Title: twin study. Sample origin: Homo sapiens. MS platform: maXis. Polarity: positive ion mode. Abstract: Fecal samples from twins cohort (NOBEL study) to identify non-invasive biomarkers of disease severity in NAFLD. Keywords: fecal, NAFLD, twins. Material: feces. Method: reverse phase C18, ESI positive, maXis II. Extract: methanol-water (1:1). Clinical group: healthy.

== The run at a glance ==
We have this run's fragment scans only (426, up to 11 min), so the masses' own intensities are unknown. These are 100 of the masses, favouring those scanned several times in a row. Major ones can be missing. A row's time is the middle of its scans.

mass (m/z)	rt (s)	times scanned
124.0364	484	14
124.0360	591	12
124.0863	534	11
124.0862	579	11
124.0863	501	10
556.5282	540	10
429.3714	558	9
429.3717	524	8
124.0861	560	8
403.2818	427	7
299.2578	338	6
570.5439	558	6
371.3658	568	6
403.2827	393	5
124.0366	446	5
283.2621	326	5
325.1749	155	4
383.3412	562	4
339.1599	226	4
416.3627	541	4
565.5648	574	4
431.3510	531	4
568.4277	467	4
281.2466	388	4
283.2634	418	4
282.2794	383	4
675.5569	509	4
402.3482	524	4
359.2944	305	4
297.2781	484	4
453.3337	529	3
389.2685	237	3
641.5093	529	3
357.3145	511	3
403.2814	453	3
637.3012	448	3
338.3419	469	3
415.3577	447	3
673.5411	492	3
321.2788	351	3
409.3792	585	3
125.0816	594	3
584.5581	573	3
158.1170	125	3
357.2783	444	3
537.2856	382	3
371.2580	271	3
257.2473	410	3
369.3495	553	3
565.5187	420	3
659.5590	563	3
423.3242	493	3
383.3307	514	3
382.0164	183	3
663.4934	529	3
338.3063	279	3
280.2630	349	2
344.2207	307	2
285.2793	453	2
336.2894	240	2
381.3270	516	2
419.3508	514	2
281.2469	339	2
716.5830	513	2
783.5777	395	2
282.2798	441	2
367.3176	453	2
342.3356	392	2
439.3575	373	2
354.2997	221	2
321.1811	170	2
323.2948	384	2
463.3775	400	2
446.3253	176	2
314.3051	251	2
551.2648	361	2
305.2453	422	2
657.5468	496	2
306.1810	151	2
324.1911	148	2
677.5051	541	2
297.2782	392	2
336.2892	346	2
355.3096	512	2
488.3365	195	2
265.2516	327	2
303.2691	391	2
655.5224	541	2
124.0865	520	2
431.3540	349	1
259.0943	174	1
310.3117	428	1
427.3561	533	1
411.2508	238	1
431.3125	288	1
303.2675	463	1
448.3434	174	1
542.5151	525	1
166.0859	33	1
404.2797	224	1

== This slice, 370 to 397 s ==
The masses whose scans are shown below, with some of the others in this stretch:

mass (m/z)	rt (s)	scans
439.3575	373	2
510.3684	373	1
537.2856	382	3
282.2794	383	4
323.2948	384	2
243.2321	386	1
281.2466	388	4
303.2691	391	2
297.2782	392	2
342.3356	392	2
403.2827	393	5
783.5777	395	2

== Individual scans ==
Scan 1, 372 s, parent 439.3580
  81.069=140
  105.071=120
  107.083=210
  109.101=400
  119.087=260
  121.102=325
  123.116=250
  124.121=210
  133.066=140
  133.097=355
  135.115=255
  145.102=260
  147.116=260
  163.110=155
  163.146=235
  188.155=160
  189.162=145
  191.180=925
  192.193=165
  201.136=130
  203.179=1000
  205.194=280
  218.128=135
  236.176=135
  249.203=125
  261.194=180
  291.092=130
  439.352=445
The ion is C30H47O2+.

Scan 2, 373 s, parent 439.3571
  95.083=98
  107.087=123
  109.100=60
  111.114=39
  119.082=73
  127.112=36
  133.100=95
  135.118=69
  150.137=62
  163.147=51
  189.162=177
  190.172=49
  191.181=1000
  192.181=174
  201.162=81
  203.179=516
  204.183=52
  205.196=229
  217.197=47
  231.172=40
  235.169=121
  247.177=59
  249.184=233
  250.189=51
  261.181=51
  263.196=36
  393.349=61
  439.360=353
The ion is C30H47O2+. This scan alone may not settle the call.

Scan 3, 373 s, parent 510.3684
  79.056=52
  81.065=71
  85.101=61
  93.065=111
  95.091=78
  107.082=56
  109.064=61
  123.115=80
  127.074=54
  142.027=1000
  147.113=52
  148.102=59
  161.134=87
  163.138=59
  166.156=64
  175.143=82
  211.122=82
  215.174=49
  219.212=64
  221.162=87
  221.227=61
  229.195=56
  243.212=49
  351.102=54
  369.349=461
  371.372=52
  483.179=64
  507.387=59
Best ion formula, uncertain: C29H53NO4P+. This scan alone may not settle the call.

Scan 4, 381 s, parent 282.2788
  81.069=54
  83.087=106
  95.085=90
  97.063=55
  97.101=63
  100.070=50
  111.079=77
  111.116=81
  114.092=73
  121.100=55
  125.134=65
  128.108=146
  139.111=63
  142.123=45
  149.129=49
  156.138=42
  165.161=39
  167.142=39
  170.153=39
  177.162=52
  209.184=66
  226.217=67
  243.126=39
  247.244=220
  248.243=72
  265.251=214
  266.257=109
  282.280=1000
The ion is C18H36NO+.

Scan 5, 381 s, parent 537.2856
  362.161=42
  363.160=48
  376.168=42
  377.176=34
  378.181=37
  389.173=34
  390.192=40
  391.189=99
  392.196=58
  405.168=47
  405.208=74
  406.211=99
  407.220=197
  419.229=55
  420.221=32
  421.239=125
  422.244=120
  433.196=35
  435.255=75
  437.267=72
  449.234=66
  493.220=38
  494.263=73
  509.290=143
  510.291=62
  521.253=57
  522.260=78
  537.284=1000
Best ion formula, uncertain: C33H37N4O3+. Confidence 0.82. Class: Tetrapyrroles and derivatives.
Fragment ions: m/z 376.168 C27H22NO+; m/z 377.176 C25H21N4+; m/z 378.181 C22H24N3O3+; m/z 389.173 C26H21N4+; m/z 390.192 C24H26N2O3+•; m/z 391.189 C26H23N4+; m/z 392.196 C23H26N3O3+; m/z 405.168 C26H21N4O+; m/z 406.211 C24H28N3O3+; m/z 407.220 C27H27N4+; m/z 419.229 C26H31N2O3+; m/z 420.221 C29H28N2O+•; m/z 421.239 C28H29N4+; m/z 435.255 C29H31N4+; m/z 437.267 C29H33N4+; m/z 449.234 C29H29N4O+ loss of C4H8O2; m/z 493.220 C30H29N4O3+ loss of C3H8; m/z 494.263 C31H34N4O2+•; m/z 509.290 C32H37N4O2+ loss of CO; m/z 521.253 C32H33N4O3+ loss of CH4; m/z 522.260 C32H34N4O3+•; m/z 537.284 precursor

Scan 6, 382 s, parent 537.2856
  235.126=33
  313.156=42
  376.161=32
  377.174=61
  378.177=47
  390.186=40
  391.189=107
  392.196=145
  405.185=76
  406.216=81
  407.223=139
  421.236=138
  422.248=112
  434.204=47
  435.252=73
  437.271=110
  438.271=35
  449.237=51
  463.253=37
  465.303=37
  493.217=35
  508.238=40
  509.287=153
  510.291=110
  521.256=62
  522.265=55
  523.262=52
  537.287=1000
Best ion formula, uncertain: C33H37N4O3+. Confidence 0.60.
Fragment ions: m/z 377.174 C25H21N4+; m/z 390.186 C28H24NO+; m/z 391.189 C26H23N4+; m/z 392.196 C23H26N3O3+; m/z 405.185 C29H25O2+; m/z 406.216 C29H28NO+; m/z 407.223 C27H27N4+; m/z 421.236 C28H29N4+; m/z 422.248 C30H32NO+; m/z 435.252 C29H31N4+; m/z 437.271 C29H33N4+; m/z 509.287 C32H37N4O2+ loss of CO; m/z 521.256 C32H33N4O3+ loss of CH4; m/z 537.287 precursor

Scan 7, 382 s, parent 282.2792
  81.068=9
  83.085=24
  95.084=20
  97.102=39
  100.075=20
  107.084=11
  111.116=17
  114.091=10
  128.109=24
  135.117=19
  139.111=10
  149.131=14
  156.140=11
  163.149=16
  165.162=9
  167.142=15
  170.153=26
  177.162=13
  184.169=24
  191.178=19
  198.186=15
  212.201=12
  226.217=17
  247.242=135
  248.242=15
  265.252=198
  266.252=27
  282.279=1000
A weak lead: FA 18:1 amide, C18H35NO, [M+H]+. Confidence 0.57.
Fragment ions: m/z 83.085 C6H11+; m/z 97.102 C7H13+; m/z 100.075 C5H10NO+; m/z 111.116 C8H15+; m/z 114.091 C6H12NO+; m/z 139.111 C9H15O+; m/z 149.131 C11H17+; m/z 167.142 C11H19O+; m/z 170.153 C10H20NO+; m/z 184.169 C11H22NO+ loss of C7H14; m/z 212.201 C13H26NO+ loss of C5H10; m/z 226.217 C14H28NO+ loss of C4H8; m/z 247.242 C18H31+ loss of H2O + NH3; m/z 265.252 C18H33O+ loss of NH3; m/z 282.279 precursor

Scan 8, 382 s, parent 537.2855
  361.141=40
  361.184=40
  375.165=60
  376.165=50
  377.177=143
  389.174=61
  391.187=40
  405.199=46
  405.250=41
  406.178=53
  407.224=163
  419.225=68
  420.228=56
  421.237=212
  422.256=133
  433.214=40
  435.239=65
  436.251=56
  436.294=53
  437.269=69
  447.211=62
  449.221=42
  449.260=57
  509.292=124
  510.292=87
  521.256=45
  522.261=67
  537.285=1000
Best ion formula, uncertain: C33H37N4O3+. This scan alone may not settle the call. Confidence 0.73.
Fragment ions: m/z 361.141 C21H19N3O3+•; m/z 376.165 C22H22N3O3+; m/z 389.174 C26H21N4+; m/z 391.187 C23H25N3O3+•; m/z 405.250 C26H33N2O2+; m/z 406.178 C28H24NO2+; m/z 407.224 C27H27N4+; m/z 419.225 C30H29NO+•; m/z 420.228 C25H30N3O3+; m/z 421.237 C28H29N4+; m/z 422.256 C29H32N3+; m/z 433.214 C31H29O2+; m/z 436.251 C30H32N2O+•; m/z 437.269 C29H33N4+; m/z 449.221 C30H29N2O2+ loss of C3H8N2O; m/z 449.260 C31H33N2O+ loss of C2H4N2O2; m/z 509.292 C32H37N4O2+ loss of CO; m/z 521.256 C32H33N4O3+ loss of CH4; m/z 522.261 C32H34N4O3+•; m/z 537.285 precursor

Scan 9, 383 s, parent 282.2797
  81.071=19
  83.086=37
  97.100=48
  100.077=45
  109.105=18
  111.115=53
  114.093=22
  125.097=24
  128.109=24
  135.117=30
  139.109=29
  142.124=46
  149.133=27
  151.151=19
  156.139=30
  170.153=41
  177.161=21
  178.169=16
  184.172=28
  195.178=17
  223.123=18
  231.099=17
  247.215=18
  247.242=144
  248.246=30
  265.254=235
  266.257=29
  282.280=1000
The ion is C18H36NO+. This scan alone may not settle the call.

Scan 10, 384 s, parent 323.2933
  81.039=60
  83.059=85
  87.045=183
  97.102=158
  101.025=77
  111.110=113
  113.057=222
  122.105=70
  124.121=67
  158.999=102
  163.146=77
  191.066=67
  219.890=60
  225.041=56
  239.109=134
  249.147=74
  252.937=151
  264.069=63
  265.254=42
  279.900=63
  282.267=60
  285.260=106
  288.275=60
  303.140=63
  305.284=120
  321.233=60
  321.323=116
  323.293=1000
The ion is C21H39O2+. This scan alone may not settle the call.

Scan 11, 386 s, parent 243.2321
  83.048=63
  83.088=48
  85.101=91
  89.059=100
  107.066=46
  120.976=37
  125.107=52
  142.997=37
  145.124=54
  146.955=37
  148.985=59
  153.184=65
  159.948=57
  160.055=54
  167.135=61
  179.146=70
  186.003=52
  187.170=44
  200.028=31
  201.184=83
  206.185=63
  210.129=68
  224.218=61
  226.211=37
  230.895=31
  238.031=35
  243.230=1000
Likely formula C15H30O2 ([M+H]+, ion C15H31O2+).

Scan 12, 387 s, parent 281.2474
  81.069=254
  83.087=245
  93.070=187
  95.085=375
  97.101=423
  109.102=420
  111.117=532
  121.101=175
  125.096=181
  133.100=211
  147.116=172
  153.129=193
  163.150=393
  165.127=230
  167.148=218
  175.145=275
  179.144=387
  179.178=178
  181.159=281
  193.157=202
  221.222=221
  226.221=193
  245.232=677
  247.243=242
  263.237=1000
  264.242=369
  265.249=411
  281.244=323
The ion is C18H33O2+. This scan alone may not settle the call.

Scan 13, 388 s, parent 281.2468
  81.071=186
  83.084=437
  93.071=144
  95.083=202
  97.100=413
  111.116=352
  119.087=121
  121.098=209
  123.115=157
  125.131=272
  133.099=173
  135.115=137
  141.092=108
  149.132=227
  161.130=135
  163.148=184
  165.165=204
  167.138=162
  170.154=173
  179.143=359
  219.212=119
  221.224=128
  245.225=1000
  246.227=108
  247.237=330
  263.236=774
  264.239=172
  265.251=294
The ion is C18H33O2+. This scan alone may not settle the call.

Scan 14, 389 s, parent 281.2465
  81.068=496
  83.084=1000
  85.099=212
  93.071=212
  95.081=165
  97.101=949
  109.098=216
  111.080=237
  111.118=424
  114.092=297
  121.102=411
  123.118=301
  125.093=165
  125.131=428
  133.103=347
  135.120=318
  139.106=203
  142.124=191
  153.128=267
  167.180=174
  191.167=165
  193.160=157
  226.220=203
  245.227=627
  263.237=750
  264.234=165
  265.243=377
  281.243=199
The ion is C18H33O2+. This scan alone may not settle the call. Much of the strong signal is not assigned to this ion.

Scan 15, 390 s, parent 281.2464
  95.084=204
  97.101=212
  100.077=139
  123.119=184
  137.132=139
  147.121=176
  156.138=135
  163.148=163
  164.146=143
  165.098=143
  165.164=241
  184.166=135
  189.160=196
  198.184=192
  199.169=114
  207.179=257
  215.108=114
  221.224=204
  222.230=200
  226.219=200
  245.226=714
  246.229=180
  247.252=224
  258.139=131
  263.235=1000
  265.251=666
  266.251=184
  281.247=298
A weak lead: FA 18:2, C18H32O2, [M+H]+.

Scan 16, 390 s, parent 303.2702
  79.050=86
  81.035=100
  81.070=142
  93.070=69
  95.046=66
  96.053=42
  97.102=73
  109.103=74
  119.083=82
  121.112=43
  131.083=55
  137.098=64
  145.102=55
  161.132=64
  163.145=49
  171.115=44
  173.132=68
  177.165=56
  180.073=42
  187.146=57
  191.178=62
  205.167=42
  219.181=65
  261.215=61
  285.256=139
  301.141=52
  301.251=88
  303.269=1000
Low-mass fragments fit 93.070 C7H9+, 81.070 C6H9+.

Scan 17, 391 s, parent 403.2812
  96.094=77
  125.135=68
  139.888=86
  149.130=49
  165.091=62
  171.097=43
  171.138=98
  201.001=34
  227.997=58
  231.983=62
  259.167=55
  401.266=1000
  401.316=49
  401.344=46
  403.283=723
Best ion formula, uncertain: C23H40NaO4+. This scan alone may not settle the call.

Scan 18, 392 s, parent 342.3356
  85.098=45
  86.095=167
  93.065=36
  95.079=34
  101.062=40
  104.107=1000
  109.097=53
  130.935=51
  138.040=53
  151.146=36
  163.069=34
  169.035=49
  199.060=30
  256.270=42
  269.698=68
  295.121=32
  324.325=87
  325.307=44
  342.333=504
The ion is C21H44NO2+. This scan alone may not settle the call. Confidence 0.98.
Fragment ions: m/z 86.095 C5H12N+; m/z 104.107 C5H14NO+; m/z 324.325 C21H42NO+ loss of H2O; m/z 342.333 precursor

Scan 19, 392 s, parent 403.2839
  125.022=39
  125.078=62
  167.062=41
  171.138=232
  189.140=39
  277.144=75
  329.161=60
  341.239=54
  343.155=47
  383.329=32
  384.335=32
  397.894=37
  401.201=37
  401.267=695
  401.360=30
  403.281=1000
Best ion formula, uncertain: C23H40NaO4+. This scan alone may not settle the call.

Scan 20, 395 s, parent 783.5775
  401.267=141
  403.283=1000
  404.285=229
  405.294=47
Best ion formula, uncertain: C48H79O8+. This scan alone may not settle the call. Confidence 0.78.
Fragment ions: m/z 401.267 C25H37O4+; m/z 403.283 C25H39O4+

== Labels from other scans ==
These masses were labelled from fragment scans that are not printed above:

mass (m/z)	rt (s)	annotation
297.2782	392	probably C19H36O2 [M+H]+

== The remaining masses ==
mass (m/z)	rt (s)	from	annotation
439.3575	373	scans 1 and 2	probably C30H47O2+
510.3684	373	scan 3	tentatively C29H53NO4P+
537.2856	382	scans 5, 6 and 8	tentatively C33H37N4O3+
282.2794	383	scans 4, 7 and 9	tentatively FA 18:1 amide, C18H35NO [M+H]+, usually a lab contaminant
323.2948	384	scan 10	probably C21H39O2+
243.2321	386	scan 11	probably C15H30O2 [M+H]+
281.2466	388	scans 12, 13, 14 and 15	tentatively FA 18:2, C18H32O2 [M+H]+
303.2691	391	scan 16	unlabelled
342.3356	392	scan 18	probably C21H44NO2+
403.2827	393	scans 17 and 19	tentatively C23H40NaO4+
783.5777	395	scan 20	tentatively C48H79O8+